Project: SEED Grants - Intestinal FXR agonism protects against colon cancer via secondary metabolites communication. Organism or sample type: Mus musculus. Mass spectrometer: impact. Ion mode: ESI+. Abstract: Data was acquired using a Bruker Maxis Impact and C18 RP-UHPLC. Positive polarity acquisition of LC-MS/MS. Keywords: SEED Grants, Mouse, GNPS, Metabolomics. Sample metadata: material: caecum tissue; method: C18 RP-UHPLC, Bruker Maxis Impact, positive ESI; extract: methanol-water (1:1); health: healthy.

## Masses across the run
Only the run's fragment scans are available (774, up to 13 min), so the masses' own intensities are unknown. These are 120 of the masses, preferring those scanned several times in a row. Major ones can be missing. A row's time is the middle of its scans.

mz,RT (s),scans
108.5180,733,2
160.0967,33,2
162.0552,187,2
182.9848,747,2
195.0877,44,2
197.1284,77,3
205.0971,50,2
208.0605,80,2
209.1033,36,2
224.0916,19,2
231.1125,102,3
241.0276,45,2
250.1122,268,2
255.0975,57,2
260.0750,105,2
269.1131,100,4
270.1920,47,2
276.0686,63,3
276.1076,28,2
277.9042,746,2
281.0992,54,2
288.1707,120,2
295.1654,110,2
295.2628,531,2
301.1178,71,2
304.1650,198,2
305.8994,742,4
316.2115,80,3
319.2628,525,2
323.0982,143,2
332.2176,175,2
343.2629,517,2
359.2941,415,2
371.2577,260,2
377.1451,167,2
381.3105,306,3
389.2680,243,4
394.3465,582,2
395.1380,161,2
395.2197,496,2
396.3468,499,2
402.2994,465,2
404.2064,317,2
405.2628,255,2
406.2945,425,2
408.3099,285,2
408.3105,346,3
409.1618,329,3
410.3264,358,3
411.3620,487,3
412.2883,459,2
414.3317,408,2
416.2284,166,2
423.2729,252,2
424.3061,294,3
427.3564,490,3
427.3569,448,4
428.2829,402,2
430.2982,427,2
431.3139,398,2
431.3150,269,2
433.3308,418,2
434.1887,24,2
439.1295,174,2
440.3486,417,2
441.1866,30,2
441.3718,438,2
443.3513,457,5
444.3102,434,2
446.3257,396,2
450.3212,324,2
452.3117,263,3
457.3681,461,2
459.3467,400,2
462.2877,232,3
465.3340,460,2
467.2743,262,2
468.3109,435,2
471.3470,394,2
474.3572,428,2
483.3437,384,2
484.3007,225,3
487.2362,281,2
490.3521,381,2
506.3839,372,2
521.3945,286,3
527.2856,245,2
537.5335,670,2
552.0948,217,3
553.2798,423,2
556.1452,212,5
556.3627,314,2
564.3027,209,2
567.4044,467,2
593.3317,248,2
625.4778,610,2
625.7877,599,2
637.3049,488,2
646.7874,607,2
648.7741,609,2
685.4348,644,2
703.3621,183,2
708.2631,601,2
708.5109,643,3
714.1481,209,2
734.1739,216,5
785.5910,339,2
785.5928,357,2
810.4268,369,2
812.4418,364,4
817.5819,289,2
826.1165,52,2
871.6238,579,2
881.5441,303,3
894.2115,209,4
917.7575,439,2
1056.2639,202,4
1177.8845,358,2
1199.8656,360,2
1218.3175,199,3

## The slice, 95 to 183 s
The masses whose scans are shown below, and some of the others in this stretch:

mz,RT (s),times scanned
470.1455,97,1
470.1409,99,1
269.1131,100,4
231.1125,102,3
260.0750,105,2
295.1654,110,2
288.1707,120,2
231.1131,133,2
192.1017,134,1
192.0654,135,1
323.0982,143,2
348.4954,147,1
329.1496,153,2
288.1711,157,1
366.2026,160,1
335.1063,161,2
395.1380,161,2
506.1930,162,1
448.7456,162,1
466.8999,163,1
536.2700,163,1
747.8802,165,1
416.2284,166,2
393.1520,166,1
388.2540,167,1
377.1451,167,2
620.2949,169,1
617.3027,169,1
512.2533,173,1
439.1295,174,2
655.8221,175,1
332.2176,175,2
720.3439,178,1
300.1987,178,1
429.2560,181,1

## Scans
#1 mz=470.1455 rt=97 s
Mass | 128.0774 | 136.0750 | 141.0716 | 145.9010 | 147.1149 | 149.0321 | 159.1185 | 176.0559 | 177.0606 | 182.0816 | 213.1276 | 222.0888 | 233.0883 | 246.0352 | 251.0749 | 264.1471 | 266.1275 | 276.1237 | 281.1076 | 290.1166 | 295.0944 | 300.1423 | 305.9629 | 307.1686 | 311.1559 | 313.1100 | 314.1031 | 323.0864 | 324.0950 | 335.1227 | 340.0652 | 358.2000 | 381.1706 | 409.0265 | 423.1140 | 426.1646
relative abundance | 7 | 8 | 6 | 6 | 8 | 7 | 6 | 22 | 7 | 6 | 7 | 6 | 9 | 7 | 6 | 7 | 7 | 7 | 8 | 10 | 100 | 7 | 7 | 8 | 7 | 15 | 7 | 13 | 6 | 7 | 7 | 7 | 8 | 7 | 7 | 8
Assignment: Ion formula probably C25H20N5O5+. Likely class: Carboxylic acids and derivatives.
Peaks: 313.1100 C21H15NO2+•; 295.0944 C16H13N3O3+•; 281.1076 C20H13N2+; 182.0816 C9H12NO3+; 136.0750 C8H10NO+
Candidates for C25H19N5O5 [M+H]+, with the chance of each: C#Cc1cccc(Nc2nc3cc(C(=O)NC(CCC(=O)O)C(=O)O)ccc3c3cncnc23)c1 (in silico), p=0.16; other, p=0.84

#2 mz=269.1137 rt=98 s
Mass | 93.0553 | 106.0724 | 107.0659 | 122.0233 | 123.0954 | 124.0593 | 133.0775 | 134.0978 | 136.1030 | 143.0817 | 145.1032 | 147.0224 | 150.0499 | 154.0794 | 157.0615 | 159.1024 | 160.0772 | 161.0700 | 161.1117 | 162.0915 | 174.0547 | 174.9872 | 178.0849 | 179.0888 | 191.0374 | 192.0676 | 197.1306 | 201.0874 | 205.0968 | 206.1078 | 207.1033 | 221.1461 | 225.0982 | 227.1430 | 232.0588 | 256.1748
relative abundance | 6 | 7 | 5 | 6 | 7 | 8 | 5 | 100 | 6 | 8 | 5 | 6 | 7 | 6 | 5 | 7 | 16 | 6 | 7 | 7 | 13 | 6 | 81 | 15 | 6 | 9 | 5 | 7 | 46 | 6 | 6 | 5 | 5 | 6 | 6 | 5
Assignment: The ion is C12H17N2O5+. A better scan would help confirm this.

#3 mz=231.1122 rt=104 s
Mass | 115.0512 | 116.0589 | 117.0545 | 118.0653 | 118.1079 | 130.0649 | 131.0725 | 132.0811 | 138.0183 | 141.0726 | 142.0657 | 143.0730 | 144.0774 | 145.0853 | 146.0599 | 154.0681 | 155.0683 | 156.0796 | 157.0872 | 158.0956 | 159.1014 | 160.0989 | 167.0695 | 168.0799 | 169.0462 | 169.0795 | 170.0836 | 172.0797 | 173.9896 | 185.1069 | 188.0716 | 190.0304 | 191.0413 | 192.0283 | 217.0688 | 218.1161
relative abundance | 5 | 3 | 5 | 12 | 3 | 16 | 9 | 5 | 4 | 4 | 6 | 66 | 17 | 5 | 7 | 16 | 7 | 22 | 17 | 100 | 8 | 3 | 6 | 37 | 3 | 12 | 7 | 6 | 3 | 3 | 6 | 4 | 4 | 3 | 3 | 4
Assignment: [M+H]+ of C13H14N2O2, probably Tetrahydroharman-3-carboxylic acid, CC1NC(C(=O)O)Cc2c1[nH]c1ccccc21. Likely class: Harmala alkaloids. A better scan would help confirm this.
Peaks: 168.0799 C12H10N+ (CH5NO2 lost); 158.0956 C11H12N+ (C2H3NO2 lost); 146.0599 C9H8NO+ (C4H7NO lost); 143.0730 C10H9N+•; 142.0657 C10H8N+ (C3H7NO2 lost); 132.0811 C9H10N+ (C4H5NO2 lost); 130.0649 C9H8N+ indolylmethyl (quinolinium); 118.0653 C8H8N+
Candidates for C13H14N2O2 [M+H]+, with the chance of each: Tetrahydroharman-3-carboxylic acid, CC1NC(C(=O)O)Cc2c1[nH]c1ccccc21, p=0.79; other, p=0.21

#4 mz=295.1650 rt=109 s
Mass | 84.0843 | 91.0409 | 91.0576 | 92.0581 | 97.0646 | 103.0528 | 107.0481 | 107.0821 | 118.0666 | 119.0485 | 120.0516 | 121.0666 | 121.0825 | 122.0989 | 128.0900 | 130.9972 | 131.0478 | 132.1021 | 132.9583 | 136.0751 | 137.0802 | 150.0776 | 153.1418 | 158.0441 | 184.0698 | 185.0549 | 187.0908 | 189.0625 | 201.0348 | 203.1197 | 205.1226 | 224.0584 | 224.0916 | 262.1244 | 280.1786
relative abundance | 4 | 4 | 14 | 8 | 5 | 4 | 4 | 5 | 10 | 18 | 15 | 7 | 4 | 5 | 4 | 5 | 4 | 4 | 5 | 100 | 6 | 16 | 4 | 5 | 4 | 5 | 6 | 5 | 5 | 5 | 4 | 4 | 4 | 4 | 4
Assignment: Likely formula C15H22N2O4 ([M+H]+, ion C15H23N2O4+). Likely class: Carboxylic acids and derivatives. A better scan would help confirm this.
Peaks: 224.0916 C11H14NO4+ (C4H9N lost); 205.1226 C13H17O2+ (C2H6N2O2 lost); 185.0549 C7H9N2O4+; 158.0441 C6H8NO4+; 136.0751 C8H10NO+; 119.0485 C8H7O+; 107.0821 C3H11N2O2+; 97.0646 C6H9O+

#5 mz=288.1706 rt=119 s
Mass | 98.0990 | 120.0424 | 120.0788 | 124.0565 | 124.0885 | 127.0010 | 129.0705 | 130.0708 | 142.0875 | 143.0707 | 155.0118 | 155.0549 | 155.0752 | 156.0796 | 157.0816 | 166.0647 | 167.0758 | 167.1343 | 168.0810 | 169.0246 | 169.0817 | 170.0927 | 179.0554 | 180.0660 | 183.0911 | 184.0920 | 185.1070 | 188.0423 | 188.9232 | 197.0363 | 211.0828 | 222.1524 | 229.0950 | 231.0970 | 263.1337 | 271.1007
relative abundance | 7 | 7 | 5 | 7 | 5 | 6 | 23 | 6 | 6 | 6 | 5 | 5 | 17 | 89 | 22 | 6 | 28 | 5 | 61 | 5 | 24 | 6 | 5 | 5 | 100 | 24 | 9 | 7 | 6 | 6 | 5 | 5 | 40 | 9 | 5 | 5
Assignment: Ion formula probably C16H22N3O2+. A better scan would help confirm this.

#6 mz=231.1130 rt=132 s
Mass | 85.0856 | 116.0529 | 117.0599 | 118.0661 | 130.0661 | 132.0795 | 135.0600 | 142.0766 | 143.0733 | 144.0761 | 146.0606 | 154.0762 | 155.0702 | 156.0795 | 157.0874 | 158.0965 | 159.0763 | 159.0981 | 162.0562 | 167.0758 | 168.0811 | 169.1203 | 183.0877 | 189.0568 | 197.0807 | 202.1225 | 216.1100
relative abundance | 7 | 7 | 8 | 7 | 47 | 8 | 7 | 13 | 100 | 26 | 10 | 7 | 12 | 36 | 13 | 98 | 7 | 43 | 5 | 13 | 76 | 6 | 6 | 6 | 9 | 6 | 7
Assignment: [M+H]+ of C13H14N2O2, probably Tetrahydroharman-3-carboxylic acid, CC1NC(C(=O)O)Cc2c1[nH]c1ccccc21. Likely class: Harmala alkaloids. A better scan would help confirm this.
Peaks: 168.0811 C12H10N+ (CH5NO2 lost); 158.0965 C11H12N+ (C2H3NO2 lost); 146.0606 C9H8NO+ (C4H7NO lost); 143.0733 C10H9N+•; 130.0661 C9H8N+ indolylmethyl (quinolinium); 118.0661 C8H8N+
Candidates for C13H14N2O2 [M+H]+, with the chance of each: Tetrahydroharman-3-carboxylic acid, CC1NC(C(=O)O)Cc2c1[nH]c1ccccc21, p=0.80; other, p=0.20

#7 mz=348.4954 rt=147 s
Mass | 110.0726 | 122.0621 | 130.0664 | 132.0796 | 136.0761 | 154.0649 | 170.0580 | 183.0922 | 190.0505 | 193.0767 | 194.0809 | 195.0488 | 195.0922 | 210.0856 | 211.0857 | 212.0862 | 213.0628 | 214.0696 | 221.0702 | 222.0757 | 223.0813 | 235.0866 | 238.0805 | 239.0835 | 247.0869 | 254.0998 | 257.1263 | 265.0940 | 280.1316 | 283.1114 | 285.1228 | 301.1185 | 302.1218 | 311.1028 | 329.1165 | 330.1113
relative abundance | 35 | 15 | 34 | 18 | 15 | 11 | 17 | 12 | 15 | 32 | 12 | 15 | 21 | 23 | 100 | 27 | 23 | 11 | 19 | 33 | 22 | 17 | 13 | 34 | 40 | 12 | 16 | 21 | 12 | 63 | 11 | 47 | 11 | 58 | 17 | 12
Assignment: Small ions: 136.0761 C8H10NO+.

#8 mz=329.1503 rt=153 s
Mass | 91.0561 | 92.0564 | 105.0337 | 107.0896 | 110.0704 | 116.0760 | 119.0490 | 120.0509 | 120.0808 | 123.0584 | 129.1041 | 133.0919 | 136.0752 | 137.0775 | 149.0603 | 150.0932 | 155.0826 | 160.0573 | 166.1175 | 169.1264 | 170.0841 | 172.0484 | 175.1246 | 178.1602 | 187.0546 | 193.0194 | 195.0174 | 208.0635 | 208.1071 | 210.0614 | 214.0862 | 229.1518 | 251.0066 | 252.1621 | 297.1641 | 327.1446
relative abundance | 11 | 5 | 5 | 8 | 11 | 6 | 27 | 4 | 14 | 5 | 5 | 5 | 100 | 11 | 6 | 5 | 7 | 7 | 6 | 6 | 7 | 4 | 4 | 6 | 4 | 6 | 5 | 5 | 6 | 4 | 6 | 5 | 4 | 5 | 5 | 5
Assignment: [M+H]+ of C18H20N2O4; a weak lead is Tyr-Phe, NC(Cc1ccc(O)cc1)C(=O)NC(Cc1ccccc1)C(=O)O or something close to it. Likely class: Carboxylic acids and derivatives.
Peaks: 214.0862 C13H12NO2+; 149.0603 C9H9O2+; 136.0752 C8H10NO+; 120.0808 C8H10N+; 119.0490 C8H7O+; 105.0337 C7H5O+

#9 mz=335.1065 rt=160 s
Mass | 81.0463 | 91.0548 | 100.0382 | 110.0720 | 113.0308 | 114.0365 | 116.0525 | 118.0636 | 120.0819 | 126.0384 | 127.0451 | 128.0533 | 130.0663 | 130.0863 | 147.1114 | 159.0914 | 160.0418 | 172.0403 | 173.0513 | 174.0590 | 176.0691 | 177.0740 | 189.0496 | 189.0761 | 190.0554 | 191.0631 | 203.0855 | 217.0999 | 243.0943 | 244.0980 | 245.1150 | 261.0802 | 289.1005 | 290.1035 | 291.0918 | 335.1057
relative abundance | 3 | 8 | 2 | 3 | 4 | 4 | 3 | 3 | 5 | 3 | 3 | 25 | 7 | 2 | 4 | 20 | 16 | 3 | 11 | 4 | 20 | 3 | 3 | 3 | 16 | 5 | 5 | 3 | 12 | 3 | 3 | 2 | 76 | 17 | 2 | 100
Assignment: Likely Penicillin G, CC1(C)SC2C(NC(=O)Cc3ccccc3)C(=O)N2C1C(=O)O or a close isomer (C16H18N2O4S, [M+H]+).
Peaks: 335.1057 C16H19N2O4S+ (precursor); 289.1005 C15H17N2O2S+ (CH2O2 lost); 243.0943 C14H15N2S+ (C2H4O4 lost); 203.0855 C8H15N2O2S+; 191.0631 C10H11N2S+; 190.0554 C10H10N2S+•; 174.0590 C7H12NO2S+; 172.0403 C10H6NO2+; 160.0418 C6H10NO2S+; 159.0914 C10H11N2+; 128.0533 C6H10NS+; 114.0365 C5H8NS+; 91.0548 C7H7+

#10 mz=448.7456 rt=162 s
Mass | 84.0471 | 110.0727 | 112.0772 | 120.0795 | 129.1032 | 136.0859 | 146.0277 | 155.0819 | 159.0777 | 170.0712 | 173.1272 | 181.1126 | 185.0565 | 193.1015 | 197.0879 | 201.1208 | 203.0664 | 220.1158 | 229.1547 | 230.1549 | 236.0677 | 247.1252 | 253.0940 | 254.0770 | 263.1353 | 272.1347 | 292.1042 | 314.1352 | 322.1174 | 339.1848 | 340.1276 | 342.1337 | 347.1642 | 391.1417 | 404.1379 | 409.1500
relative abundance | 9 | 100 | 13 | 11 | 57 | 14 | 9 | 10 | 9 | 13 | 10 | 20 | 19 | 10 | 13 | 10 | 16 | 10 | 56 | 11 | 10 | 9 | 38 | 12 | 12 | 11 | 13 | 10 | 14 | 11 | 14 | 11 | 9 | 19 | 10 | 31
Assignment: Small ions: 170.0712 C10H8N3+, 155.0819 C7H11N2O2+.

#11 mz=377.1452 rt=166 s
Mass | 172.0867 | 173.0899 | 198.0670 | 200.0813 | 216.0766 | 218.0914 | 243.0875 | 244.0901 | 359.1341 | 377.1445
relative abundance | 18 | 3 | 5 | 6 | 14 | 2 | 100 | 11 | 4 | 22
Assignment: [M+H]+ of Riboflavin (C17H20N4O6); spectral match. Cc1cc2nc3c(=O)[nH]c(=O)nc-3n(CC(O)C(O)C(O)CO)c2cc1C. Belongs to Organoheterocyclic compounds > Pteridines and derivatives.
Peaks: 377.1445 C17H21N4O6+ (precursor); 359.1341 C17H19N4O5+ (H2O lost); 243.0875 C12H11N4O2+; 200.0813 C11H10N3O+; 198.0670 C11H8N3O+; 172.0867 C10H10N3+

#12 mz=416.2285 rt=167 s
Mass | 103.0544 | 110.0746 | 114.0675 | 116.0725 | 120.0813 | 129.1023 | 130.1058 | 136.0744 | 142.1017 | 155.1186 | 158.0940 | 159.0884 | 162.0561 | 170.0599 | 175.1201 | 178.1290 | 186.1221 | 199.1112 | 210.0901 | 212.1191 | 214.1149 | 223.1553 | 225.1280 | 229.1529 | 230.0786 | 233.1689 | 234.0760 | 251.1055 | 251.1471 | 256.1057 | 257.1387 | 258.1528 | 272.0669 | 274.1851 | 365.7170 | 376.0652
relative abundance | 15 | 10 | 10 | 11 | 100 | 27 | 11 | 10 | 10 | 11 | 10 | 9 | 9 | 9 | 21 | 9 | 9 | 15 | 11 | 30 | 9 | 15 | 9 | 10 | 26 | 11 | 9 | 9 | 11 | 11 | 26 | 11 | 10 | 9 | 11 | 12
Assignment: Ion formula probably C21H30N5O4+.
Peaks: 272.0669 C13H10N3O4+; 257.1387 C14H17N4O+; 234.0760 C12H12NO4+; 225.1280 C16H17O+; 223.1553 C11H19N4O+; 212.1191 C13H14N3+; 210.0901 C12H10N4+•; 199.1112 C14H15O+; 178.1290 C5H16N5O2+; 170.0599 C11H8NO+; 159.0884 C5H11N4O2+; 155.1186 C8H15N2O+; 136.0744 C6H8N4+•; 129.1023 C6H13N2O+; 120.0813 C8H10N+; 103.0544 C8H7+
Candidates for C21H29N5O4 [M+H]+, with the chance of each: CC(C)CC(NC(=O)C(Cc1cnc[nH]1)NC(=O)C(N)Cc1ccccc1)C(=O)O, p=0.20; CCC(C)C(NC(=O)C(Cc1cnc[nH]1)NC(=O)C(N)Cc1ccccc1)C(=O)O, p=0.12; CC(C)CC(NC(=O)C(Cc1ccccc1)NC(=O)C(N)Cc1cnc[nH]1)C(=O)O, p=0.07; CC(C)CC(N)C(=O)NC(Cc1ccccc1)C(=O)NC(Cc1cnc[nH]1)C(=O)O, p=0.05; other, p=0.56

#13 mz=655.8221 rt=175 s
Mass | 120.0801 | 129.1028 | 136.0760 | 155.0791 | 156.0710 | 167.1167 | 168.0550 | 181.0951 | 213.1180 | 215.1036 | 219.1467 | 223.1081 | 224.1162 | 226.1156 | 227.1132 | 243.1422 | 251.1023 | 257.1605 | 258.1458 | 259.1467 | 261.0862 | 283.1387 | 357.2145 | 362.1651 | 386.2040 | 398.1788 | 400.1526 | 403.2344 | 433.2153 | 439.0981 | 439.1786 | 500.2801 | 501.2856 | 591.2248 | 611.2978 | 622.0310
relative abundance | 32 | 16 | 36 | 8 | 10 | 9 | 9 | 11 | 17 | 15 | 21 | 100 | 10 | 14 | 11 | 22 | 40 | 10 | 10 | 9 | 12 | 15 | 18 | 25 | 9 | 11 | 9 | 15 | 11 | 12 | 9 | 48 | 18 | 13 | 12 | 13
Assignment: Small ions: 136.0760 C8H10NO+, 129.1028 C6H13N2O+. Possible markers: 136.0760 (tyrosine immonium).

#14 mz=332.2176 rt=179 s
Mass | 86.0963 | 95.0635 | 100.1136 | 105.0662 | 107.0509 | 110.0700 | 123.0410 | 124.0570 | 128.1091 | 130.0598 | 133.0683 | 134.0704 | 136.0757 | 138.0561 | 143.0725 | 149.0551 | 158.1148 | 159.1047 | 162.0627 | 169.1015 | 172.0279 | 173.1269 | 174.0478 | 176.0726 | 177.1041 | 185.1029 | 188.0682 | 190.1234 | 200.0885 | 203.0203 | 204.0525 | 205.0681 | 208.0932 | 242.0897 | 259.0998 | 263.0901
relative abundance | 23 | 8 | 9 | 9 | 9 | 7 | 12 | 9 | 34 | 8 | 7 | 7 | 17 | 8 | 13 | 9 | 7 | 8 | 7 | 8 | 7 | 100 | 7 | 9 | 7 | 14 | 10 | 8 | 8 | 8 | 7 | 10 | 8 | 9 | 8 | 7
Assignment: The ion is C15H30N3O5+. A better scan would help confirm this.

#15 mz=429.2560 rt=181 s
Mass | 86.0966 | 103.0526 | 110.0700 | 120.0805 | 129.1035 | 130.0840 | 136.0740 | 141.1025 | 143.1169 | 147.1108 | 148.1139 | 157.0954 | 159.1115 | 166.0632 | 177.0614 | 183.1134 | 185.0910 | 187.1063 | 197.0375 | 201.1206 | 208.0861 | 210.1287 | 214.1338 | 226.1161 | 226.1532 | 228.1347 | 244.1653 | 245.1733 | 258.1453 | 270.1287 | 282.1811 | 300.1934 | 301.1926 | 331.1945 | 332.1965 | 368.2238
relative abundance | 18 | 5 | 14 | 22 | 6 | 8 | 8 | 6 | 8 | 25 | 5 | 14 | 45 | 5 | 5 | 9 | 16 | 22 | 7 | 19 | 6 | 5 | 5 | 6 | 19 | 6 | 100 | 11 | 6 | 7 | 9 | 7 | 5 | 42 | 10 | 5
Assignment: Small ions: 141.1025 C7H13N2O+, 120.0805 C8H10N+, 86.0966 C5H12N+. Possible markers: 120.0805 (phenylalanine immonium), 86.0966 (leucine or isoleucine immonium).

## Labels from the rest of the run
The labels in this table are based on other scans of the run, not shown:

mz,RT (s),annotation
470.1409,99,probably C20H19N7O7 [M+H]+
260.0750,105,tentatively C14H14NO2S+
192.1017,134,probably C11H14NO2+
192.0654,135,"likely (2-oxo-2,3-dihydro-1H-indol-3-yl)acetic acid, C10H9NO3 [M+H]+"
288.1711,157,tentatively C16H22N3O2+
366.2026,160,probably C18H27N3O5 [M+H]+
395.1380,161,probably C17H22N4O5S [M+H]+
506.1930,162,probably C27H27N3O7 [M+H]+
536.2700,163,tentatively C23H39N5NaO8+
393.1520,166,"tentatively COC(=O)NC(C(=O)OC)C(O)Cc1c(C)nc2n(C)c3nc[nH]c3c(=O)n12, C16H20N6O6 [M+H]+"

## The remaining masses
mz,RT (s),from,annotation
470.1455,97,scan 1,tentatively C25H20N5O5+
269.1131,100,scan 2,probably C12H17N2O5+
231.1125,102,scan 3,"likely Tetrahydroharman-3-carboxylic acid, C13H14N2O2 [M+H]+"
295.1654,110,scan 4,probably C15H22N2O4 [M+H]+
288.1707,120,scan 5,tentatively C16H22N3O2+
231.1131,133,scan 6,"likely Tetrahydroharman-3-carboxylic acid, C13H14N2O2 [M+H]+"
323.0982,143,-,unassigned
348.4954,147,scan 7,unassigned
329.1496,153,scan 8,"tentatively Tyr-Phe or an isomer, C18H20N2O4 [M+H]+"
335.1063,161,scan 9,"likely Penicillin G or an isomer, C16H18N2O4S [M+H]+"
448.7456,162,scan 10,unassigned
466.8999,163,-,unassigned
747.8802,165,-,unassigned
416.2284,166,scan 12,tentatively C21H30N5O4+
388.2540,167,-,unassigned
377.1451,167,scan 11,"putatively Riboflavin, C17H20N4O6 [M+H]+"
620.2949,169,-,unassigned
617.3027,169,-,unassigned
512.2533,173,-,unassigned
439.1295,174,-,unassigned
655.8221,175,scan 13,unassigned
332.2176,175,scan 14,probably C15H30N3O5+
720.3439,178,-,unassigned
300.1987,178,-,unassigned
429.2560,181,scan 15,unassigned